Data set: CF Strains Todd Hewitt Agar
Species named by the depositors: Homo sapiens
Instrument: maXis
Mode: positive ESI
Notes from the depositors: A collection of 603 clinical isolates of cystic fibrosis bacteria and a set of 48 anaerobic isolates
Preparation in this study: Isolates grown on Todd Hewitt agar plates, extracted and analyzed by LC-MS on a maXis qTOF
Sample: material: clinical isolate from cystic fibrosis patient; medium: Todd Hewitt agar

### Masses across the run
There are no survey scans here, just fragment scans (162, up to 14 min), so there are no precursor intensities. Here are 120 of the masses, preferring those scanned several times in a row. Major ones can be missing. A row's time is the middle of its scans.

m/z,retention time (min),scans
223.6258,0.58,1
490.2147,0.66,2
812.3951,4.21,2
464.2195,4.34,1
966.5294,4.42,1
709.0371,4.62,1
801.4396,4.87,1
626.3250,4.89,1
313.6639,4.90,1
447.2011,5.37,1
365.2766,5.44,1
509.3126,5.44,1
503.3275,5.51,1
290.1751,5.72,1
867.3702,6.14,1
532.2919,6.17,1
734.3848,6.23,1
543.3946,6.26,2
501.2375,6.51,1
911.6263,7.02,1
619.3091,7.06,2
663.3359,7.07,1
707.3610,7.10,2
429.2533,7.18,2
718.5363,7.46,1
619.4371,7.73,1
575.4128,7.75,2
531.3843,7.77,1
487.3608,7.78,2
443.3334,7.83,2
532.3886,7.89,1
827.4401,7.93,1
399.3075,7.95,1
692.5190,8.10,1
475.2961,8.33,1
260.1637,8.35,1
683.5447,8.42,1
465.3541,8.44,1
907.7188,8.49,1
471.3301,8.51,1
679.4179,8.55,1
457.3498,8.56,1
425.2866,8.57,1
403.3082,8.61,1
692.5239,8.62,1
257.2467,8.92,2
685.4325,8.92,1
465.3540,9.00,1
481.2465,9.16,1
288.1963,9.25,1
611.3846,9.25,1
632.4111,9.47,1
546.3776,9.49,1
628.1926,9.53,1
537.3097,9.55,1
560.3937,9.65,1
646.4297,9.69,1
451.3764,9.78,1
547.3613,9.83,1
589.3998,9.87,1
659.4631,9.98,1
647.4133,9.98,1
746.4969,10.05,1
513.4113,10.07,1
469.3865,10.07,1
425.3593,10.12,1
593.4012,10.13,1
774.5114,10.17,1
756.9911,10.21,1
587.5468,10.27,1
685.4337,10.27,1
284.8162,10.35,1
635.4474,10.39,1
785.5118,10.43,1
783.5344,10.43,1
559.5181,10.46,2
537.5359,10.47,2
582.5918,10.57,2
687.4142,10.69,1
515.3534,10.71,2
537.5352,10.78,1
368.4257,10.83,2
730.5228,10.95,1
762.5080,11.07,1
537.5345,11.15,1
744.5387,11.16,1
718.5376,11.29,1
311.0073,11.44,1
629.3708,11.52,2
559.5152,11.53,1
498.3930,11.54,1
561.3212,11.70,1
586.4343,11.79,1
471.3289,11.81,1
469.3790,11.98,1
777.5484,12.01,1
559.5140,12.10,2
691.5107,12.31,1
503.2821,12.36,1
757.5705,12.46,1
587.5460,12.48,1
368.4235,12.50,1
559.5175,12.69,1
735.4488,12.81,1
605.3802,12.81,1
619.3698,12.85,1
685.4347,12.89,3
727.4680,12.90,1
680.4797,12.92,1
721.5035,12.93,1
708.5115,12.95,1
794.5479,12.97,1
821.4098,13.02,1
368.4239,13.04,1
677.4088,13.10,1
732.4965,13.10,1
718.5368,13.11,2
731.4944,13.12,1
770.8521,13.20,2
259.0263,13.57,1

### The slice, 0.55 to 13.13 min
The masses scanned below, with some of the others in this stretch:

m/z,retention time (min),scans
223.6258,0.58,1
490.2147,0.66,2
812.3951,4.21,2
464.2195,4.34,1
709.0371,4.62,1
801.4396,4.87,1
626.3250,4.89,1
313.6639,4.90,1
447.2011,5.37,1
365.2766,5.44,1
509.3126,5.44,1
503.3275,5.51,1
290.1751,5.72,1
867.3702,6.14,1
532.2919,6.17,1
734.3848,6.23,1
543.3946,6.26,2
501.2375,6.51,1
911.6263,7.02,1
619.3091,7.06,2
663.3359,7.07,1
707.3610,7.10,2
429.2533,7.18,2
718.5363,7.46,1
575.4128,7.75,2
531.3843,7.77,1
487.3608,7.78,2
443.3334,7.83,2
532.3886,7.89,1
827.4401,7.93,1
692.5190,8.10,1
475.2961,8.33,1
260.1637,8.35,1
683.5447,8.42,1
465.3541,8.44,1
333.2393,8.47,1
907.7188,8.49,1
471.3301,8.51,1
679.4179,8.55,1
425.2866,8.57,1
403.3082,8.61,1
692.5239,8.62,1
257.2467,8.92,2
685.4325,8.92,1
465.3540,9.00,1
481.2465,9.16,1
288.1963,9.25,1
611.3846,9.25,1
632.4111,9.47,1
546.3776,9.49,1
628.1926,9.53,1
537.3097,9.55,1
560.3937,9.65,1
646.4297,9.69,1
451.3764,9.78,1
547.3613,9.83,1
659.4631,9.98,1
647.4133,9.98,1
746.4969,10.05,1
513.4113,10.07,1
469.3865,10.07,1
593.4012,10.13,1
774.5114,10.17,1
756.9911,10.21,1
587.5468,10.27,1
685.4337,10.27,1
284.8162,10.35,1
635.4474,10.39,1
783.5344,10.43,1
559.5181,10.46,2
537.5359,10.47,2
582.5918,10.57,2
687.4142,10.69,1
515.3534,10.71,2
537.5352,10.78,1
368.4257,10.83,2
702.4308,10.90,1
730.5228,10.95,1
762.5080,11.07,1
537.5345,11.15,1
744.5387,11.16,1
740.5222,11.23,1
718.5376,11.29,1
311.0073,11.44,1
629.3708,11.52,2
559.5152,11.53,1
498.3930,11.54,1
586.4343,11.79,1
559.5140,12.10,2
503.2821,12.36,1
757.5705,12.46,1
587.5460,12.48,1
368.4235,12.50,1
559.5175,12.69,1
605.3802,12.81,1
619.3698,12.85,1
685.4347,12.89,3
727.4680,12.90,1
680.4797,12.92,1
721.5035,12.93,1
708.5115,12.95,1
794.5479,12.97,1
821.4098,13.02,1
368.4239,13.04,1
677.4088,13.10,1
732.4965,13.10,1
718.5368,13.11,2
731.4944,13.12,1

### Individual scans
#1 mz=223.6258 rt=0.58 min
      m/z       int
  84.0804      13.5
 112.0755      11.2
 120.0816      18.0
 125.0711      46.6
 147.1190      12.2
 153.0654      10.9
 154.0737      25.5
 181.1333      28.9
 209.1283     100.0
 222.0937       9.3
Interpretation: No formula scored well. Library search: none.

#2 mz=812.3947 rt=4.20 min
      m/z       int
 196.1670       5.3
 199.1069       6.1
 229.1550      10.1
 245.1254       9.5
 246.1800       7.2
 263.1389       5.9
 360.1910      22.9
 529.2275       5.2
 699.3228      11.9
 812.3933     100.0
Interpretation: Best ion formula, uncertain: C41H55N7NaO9+. This ion alone may not settle the call.
Fragment ions: m/z 812.3933 precursor; m/z 199.1069 C9H15N2O3+; m/z 196.1670 C10H23NNaO+

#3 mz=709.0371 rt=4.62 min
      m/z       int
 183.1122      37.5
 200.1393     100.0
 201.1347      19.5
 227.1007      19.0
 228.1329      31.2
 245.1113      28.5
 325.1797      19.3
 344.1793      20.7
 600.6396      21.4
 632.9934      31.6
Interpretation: No formula scored well. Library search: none.

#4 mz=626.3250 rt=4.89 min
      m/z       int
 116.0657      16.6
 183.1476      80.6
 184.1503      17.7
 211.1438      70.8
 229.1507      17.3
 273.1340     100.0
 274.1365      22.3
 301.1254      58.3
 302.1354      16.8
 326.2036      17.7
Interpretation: Best ion formula, uncertain: C31H44N7O7+. A better scan would help confirm this.
Fragment ions: m/z 211.1438 C11H19N2O2+; m/z 183.1476 C10H19N2O+

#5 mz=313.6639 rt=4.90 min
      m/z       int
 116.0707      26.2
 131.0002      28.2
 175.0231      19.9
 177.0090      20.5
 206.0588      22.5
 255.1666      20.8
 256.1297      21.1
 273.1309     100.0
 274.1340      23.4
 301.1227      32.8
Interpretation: No formula scored well. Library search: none.

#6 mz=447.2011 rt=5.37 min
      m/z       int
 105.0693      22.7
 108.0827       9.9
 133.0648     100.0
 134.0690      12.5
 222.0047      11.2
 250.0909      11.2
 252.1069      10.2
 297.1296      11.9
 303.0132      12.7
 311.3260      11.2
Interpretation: Best ion formula, uncertain: C24H31O8+. A better scan would help confirm this.
Fragment ions: m/z 133.0648 C9H9O+; m/z 105.0693 C8H9+

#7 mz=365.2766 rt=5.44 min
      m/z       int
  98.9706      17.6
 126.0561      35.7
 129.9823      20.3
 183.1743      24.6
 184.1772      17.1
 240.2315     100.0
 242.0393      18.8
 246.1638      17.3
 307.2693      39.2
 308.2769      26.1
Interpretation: [M+Na]+ of C19H38N2O3; a weak lead is Lauramidopropyl betaine, CCCCCCCCCCCC(=O)NCCC[N+](C)(C)CC(=O)[O-] or something close to it. Some main peaks are unassigned, so the spectrum may be mixed.

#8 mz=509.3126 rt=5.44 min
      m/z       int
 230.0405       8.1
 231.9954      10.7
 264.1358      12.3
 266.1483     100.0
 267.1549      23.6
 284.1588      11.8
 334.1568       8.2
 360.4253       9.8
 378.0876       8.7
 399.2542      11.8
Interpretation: Best ion formula, uncertain: C32H42N2NaO2+. A better scan would help confirm this. Some main peaks are unassigned, so the spectrum may be mixed.

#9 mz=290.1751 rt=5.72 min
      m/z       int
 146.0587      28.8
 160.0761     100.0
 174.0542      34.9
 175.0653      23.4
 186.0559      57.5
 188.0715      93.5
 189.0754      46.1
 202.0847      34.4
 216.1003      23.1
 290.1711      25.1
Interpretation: The ion is C17H24NO3+.
Fragment ions: m/z 290.1711 precursor; m/z 216.1003 C13H14NO2+; m/z 202.0847 C12H12NO2+; m/z 188.0715 C11H10NO2+; m/z 174.0542 C10H8NO2+; m/z 160.0761 C10H10NO+; m/z 146.0587 C9H8NO+

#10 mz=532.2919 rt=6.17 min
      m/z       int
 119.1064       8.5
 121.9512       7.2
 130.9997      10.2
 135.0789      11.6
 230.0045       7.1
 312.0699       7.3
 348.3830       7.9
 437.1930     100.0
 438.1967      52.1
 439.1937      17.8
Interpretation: Small ions: 119.1064 C6H15O2+. No formula scored well. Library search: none.

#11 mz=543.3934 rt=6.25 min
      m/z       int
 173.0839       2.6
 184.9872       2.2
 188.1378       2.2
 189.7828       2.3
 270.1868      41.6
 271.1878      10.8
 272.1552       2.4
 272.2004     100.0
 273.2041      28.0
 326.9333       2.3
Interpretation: Best ion formula, uncertain: C36H51N2O2+. A better scan would help confirm this.
Fragment ions: m/z 272.2004 C18H26NO+

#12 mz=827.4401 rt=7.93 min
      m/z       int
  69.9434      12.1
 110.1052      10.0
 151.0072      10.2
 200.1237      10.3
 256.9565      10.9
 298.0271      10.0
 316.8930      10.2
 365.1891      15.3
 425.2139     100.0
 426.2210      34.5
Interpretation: Best ion formula, uncertain: C40H68NaO16+.

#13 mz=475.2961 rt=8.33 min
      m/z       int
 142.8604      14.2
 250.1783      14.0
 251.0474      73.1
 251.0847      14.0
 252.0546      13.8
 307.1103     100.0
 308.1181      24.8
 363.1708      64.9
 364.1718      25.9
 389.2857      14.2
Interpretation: Best ion formula, uncertain: C28H44O4P+. A better scan would help confirm this.

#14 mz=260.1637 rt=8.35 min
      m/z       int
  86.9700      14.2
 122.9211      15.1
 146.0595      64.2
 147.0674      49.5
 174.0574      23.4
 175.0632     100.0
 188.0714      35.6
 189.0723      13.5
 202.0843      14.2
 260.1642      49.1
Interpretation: [M+H]+ of C16H21NO2; a weak lead is 2-heptyl-3-hydroxy-4(1H)-Quinolone, CCCCCCCc1nc2ccccc2c(O)c1O or something close to it. Class: Quinolines and derivatives.
Possible structures for C16H21NO2 [M+H]+ (probability): 0.43 2-heptyl-3-hydroxy-4(1H)-Quinolone, CCCCCCCc1nc2ccccc2c(O)c1O; 0.57 not listed
Fragment ions: m/z 260.1642 precursor; m/z 202.0843 C12H12NO2+; m/z 188.0714 C11H10NO2+; m/z 146.0595 C9H8NO+

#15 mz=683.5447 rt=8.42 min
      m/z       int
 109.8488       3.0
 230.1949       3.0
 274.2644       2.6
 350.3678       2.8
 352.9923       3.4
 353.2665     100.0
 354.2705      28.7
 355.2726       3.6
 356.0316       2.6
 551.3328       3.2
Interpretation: The ion is C38H76NaO8+. A better scan would help confirm this.

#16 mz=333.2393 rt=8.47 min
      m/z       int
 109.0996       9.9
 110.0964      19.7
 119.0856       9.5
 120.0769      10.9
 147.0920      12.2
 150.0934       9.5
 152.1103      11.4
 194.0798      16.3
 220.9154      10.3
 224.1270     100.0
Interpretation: Small ions: 119.0856 C9H11+, 110.0964 C7H12N+. No formula scored well. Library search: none.

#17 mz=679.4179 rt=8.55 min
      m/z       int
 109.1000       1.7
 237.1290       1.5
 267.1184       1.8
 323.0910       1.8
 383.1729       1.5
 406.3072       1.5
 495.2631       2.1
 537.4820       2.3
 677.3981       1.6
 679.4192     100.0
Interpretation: Best ion formula, uncertain: C39H60NaO8+. This ion alone may not settle the call.

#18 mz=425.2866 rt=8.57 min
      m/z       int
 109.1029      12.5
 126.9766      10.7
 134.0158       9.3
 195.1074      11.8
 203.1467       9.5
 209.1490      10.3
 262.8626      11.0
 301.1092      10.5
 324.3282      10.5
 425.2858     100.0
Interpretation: Best ion formula, uncertain: C22H42NaO6+. A better scan would help confirm this.

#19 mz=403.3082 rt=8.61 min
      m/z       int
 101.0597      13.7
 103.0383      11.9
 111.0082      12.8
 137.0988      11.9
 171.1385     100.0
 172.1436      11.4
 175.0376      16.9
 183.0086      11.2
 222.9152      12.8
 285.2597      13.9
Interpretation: Best ion formula, uncertain: C22H43O6+. A better scan would help confirm this.

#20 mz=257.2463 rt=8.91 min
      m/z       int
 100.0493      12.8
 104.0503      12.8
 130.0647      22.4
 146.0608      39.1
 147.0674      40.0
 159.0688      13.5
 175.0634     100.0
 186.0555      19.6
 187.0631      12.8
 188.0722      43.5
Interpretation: No formula scored well. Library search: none.

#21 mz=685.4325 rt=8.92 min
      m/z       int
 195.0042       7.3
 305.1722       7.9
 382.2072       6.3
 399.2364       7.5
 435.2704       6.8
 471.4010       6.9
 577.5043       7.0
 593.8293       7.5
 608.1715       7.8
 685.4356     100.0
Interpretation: The ion is C42H63NaO4P+. This ion alone may not settle the call.

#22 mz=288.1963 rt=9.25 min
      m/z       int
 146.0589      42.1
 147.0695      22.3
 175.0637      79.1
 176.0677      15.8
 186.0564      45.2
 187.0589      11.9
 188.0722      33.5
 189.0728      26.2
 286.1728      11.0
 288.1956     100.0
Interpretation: The ion is C18H26NO2+.

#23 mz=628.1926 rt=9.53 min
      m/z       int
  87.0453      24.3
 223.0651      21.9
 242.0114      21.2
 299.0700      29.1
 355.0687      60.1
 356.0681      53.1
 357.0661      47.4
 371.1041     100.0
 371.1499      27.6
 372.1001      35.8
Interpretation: Best ion formula, uncertain: C27H34NO16+. A better scan would help confirm this.
Fragment ions: m/z 357.0661 C11H17O13+; m/z 356.0681 C7H18NO15+; m/z 299.0700 C20H11O3+; m/z 242.0114 C5H8NO10+

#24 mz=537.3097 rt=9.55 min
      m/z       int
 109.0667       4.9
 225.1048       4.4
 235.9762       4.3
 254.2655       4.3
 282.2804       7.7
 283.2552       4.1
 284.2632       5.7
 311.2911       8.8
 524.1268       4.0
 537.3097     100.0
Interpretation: Best ion formula, uncertain: C31H47NaO4P+. This ion alone may not settle the call.

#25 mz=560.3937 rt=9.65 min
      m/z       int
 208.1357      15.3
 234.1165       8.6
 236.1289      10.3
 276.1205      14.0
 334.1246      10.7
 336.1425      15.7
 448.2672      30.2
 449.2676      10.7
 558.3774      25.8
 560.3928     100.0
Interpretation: Best ion formula, uncertain: C31H55NNaO6+. A better scan would help confirm this.

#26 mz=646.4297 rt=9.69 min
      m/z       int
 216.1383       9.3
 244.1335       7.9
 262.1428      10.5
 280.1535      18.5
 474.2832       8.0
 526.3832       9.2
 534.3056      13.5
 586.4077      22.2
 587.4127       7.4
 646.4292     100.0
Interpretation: Best ion formula, uncertain: C35H61NNaO8+.
Fragment ions: m/z 646.4292 precursor; m/z 534.3056 C27H45NNaO8+; m/z 474.2832 C25H41NNaO6+; m/z 280.1535 C15H22NO4+; m/z 262.1428 C15H20NO3+; m/z 244.1335 C15H18NO2+; m/z 216.1383 C14H18NO+

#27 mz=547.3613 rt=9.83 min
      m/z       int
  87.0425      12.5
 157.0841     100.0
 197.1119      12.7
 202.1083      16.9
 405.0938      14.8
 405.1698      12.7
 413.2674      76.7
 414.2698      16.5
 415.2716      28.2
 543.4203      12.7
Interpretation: Small ions: 87.0425 C4H7O2+. No formula scored well. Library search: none.

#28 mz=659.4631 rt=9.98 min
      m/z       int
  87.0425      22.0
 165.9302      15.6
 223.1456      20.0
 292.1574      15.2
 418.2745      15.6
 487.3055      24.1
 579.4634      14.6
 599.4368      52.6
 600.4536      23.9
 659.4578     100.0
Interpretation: Mass differences fit C2H4O2 to 599.4368. Small ions: 87.0425 C4H7O2+. No formula scored well. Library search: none.

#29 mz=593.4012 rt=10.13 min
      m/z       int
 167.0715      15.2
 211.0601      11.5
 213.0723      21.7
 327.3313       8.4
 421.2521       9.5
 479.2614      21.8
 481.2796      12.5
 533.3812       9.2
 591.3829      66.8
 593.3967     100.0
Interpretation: Best ion formula, uncertain: C32H58NaO8+. A better scan would help confirm this.
Possible structures for C32H58O8 [M+Na]+ (probability): 0.24 tris(2-ethylhexyl) 2-acetyloxypropane-1,2,3-tricarboxylate, CCCCC(CC)COC(=O)CC(CC(=O)OCC(CC)CCCC)(OC(C)=O)C(=O)OCC(CC)CCCC; 0.76 not listed
Fragment ions: m/z 593.3967 precursor; m/z 481.2796 C24H42NaO8+; m/z 479.2614 C24H40NaO8+; m/z 421.2521 C22H38NaO6+; m/z 213.0723 C8H14NaO5+; m/z 211.0601 C10H11O5+

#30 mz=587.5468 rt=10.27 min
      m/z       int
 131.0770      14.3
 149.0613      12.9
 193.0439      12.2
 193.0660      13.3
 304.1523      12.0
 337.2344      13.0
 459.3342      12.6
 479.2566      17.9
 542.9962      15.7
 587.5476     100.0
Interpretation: Best ion formula, uncertain: C36H72N2NaO2+. This ion alone may not settle the call.

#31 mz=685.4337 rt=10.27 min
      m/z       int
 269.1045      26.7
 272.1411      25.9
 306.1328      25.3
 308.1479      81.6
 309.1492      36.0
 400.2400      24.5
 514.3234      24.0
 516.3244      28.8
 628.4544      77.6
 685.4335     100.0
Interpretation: Best ion formula, uncertain: C42H63NaO4P+. This ion alone may not settle the call.

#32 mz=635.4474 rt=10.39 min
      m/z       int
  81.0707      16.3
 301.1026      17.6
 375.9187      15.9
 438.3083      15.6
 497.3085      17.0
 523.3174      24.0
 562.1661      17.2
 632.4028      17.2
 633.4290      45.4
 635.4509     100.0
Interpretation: Small ions: 81.0707 C6H9+. No formula scored well. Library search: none.

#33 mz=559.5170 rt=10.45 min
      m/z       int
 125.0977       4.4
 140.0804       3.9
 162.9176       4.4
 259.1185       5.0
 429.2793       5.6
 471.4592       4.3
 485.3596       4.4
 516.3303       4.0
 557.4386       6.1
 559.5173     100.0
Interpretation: Best ion formula, uncertain: C34H68N2NaO2+. This ion alone may not settle the call.

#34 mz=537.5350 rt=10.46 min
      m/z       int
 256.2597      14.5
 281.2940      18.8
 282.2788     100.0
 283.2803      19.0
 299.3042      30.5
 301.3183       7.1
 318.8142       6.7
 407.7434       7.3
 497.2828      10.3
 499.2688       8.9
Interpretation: Likely formula C34H68N2O2 ([M+H]+, ion C34H69N2O2+).
Possible structures for C34H68N2O2 [M+H]+ (probability): 0.29 N-[2-(hexadecanoylamino)ethyl]hexadecanamide, CCCCCCCCCCCCCCCC(=O)NCCNC(=O)CCCCCCCCCCCCCCC; 0.05 2-hexyl-N-[2-(2-hexyldecanoylamino)ethyl]decanamide, CCCCCCCCC(CCCCCC)C(=O)NCCNC(=O)C(CCCCCC)CCCCCCCC; 0.66 not listed
Fragment ions: m/z 301.3183 C18H41N2O+; m/z 299.3042 C18H39N2O+; m/z 282.2788 C18H36NO+; m/z 281.2940 C18H37N2+

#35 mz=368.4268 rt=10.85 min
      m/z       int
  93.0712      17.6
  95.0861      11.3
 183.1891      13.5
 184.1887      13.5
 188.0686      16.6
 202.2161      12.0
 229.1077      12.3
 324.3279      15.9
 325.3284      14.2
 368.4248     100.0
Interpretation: Best ion formula, uncertain: C25H54N+. A better scan would help confirm this.

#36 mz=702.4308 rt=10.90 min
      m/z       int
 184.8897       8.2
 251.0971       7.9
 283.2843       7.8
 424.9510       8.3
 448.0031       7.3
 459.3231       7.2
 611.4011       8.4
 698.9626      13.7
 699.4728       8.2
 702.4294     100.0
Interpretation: Best ion formula, uncertain: C40H61O10+. What was isolated is the M+1 isotope of that ion.

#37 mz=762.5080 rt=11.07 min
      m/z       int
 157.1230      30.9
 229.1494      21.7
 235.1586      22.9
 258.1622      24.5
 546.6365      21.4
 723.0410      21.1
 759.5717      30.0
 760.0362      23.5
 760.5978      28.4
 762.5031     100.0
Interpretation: Best ion formula, uncertain: C43H73NO8P+. The call may need more than this one scan.

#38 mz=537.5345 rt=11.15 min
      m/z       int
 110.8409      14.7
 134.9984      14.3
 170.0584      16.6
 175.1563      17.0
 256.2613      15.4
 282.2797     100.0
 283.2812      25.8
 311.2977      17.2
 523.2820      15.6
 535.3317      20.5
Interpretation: Best ion formula, uncertain: C34H69N2O2+. Some main peaks are unassigned, so the spectrum may be mixed.

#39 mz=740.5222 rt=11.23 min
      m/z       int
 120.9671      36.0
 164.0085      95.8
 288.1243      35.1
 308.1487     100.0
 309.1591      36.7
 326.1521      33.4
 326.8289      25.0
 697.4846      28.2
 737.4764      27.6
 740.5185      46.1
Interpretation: A weak lead: PE 34:1, C39H76NO8P, [M+Na]+. A better scan would help confirm this.
Fragment ions: m/z 740.5185 precursor; m/z 308.1487 C16H22NO5+; m/z 164.0085 C2H8NNaO4P+; m/z 120.9671 C2H2O4P+

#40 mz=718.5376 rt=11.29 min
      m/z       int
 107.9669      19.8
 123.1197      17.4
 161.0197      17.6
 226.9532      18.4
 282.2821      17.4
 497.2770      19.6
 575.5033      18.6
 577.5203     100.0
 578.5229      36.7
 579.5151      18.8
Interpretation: Comes out with scan 39, and together they fit one molecule, C39H76NO8P, as [M+Na]+ there and [M+H]+ here. PE 34:1, C39H76NO8P, [M+H]+; phosphatidylethanolamine by its class-specific fragments.
Fragment ions: m/z 577.5203 C37H69O4+; m/z 575.5033 C37H67O4+; m/z 161.0197 C2H10O6P+

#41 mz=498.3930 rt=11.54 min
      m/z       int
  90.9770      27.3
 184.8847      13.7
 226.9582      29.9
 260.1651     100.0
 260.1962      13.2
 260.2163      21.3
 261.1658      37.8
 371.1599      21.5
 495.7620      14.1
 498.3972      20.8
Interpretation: Best ion formula, uncertain: C32H52NO3+. Some main peaks are unassigned, so the spectrum may be mixed.

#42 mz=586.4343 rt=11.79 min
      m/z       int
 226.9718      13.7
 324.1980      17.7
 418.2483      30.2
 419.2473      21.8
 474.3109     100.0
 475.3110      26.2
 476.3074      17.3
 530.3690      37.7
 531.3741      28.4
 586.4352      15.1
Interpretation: Best ion formula, uncertain: C38H56N3O2+. A better scan would help confirm this.

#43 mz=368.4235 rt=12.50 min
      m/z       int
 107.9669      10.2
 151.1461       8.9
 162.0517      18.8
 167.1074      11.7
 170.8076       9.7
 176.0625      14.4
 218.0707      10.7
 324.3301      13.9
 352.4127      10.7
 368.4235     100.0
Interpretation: Best ion formula, uncertain: C25H54N+. A better scan would help confirm this.

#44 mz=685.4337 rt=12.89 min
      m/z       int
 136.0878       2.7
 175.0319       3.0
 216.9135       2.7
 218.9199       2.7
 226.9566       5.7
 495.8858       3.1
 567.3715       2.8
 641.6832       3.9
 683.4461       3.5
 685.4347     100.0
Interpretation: The ion is C42H63NaO4P+. This ion alone may not settle the call.

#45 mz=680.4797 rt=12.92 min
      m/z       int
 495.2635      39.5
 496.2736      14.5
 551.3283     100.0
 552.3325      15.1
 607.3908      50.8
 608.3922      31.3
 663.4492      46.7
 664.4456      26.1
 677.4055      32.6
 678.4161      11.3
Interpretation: Best ion formula, uncertain: C42H67NO4P+. Class: Organic phosphoric acids and derivatives.
Fragment ions: m/z 664.4456 C41H63NO4P+; m/z 663.4492 C42H64O4P+; m/z 607.3908 C38H56O4P+; m/z 551.3283 C34H48O4P+; m/z 495.2635 C30H40O4P+

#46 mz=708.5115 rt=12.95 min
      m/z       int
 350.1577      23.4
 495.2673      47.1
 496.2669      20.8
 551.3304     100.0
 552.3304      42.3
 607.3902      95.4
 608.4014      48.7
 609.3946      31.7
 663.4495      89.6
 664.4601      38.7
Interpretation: Mass differences fit C2H7N to 663.4495. Formula candidates: C37H75NO9P+ 0.11. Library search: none.

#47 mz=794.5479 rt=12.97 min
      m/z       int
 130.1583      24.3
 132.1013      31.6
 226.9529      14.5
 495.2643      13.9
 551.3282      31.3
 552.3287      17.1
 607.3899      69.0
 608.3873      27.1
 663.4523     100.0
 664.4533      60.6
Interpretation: Small ions: 130.1583 C8H20N+. No formula scored well. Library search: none.

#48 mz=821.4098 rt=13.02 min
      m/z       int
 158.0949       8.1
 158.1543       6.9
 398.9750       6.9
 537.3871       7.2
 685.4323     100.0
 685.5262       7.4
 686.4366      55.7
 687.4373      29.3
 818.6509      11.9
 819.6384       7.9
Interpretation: Small ions: 158.1543 C9H20NO+. No formula scored well. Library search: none.

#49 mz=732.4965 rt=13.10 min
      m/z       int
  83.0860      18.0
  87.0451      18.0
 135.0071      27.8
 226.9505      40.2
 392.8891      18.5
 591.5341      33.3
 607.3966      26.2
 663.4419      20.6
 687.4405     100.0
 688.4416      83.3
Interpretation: Mass differences fit C2H7N to 687.4405. Small ions: 87.0451 C4H7O2+, 83.0860 C6H11+. No formula scored well. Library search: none.

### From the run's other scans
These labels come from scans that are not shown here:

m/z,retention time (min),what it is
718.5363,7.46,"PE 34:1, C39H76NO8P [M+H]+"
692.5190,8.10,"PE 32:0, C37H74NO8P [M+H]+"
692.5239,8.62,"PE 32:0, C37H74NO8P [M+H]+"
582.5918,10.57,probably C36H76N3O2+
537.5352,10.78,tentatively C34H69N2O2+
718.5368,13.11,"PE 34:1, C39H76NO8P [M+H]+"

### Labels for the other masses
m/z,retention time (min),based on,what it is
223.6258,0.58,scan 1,not assigned
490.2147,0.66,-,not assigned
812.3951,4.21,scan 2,tentatively C41H55N7NaO9+
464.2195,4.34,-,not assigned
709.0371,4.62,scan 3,not assigned
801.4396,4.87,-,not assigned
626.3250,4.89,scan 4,tentatively C31H44N7O7+
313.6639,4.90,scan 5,not assigned
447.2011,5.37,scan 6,tentatively C24H31O8+
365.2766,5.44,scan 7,"tentatively Lauramidopropyl betaine or an isomer, C19H38N2O3 [M+Na]+ (the spectrum may be mixed), usually a lab contaminant"
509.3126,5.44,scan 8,tentatively C32H42N2NaO2+ (the spectrum may be mixed)
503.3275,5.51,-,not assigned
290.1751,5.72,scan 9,C17H24NO3+
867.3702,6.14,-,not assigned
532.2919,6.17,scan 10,not assigned
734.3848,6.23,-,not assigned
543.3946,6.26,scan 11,tentatively C36H51N2O2+
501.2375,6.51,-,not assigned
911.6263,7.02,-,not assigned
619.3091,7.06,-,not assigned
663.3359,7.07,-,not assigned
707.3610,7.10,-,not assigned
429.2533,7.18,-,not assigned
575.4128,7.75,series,"likely an ethoxylated polymer, one of a series 44.026 Da apart in neutral mass"
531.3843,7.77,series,"likely an ethoxylated polymer, one of a series 44.026 Da apart in neutral mass"
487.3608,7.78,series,"likely an ethoxylated polymer, one of a series 44.026 Da apart in neutral mass"
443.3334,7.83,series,"likely an ethoxylated polymer, one of a series 44.026 Da apart in neutral mass"
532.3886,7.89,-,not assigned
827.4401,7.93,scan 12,tentatively C40H68NaO16+
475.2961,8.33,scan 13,tentatively C28H44O4P+
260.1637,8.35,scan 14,"tentatively 2-heptyl-3-hydroxy-4(1H)-Quinolone or an isomer, C16H21NO2 [M+H]+"
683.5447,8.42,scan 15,probably C38H76NaO8+
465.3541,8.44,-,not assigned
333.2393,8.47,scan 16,not assigned
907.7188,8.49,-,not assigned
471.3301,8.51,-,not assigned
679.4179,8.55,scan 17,tentatively C39H60NaO8+
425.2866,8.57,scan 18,tentatively C22H42NaO6+
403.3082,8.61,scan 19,tentatively C22H43O6+
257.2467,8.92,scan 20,not assigned
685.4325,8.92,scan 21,probably C42H63NaO4P+
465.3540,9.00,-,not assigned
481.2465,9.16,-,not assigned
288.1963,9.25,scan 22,probably C18H26NO2+
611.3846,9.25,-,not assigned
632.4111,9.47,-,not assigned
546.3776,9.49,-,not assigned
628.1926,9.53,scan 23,tentatively C27H34NO16+
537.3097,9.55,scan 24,tentatively C31H47NaO4P+
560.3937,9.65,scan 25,tentatively C31H55NNaO6+
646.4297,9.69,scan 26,tentatively C35H61NNaO8+
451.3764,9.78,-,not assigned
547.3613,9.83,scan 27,not assigned
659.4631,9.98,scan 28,not assigned
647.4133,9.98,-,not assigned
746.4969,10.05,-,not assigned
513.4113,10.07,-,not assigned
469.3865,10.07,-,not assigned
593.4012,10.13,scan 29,tentatively C32H58NaO8+
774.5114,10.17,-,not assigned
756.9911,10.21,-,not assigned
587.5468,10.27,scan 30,tentatively C36H72N2NaO2+
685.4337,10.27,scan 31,tentatively C42H63NaO4P+
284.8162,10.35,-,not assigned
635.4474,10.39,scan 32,not assigned
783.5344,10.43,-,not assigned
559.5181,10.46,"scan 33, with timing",probably [M+Na]+ of the molecule that gives 537.5359 (C34H68N2O2)
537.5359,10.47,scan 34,probably C34H68N2O2 [M+H]+
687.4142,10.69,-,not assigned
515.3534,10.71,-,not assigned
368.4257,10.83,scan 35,tentatively C25H54N+
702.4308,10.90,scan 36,perhaps an isotope peak of C40H61O10+
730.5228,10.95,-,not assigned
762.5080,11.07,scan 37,tentatively C43H73NO8P+
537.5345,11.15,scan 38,tentatively C34H69N2O2+ (the spectrum may be mixed)
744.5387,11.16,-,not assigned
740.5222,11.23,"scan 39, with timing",probably [M+Na]+ of the molecule that gives 718.5376 (PE 34:1)
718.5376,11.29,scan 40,"PE 34:1, C39H76NO8P [M+H]+"
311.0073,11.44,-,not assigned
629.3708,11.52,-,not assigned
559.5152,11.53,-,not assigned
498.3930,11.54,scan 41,tentatively C32H52NO3+ (the spectrum may be mixed)
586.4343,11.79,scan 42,tentatively C38H56N3O2+
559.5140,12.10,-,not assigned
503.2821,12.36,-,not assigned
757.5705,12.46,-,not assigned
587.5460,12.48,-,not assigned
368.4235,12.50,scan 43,tentatively C25H54N+
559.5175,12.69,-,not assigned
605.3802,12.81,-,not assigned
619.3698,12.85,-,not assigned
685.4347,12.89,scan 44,probably C42H63NaO4P+
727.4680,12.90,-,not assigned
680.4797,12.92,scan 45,tentatively C42H67NO4P+
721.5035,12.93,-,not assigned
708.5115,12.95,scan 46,not assigned
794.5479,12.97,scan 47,not assigned
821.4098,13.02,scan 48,not assigned
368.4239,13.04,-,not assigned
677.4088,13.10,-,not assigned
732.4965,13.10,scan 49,not assigned
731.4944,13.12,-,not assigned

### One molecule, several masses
- At 10.47 min, 2 masses probably come from one molecule, C34H68N2O2: 537.5359 [M+H]+ and 559.5181 [M+Na]+.
- At 11.29 min, 2 masses probably come from one molecule, PE 34:1 (C39H76NO8P): 718.5376 [M+H]+ and 740.5222 [M+Na]+.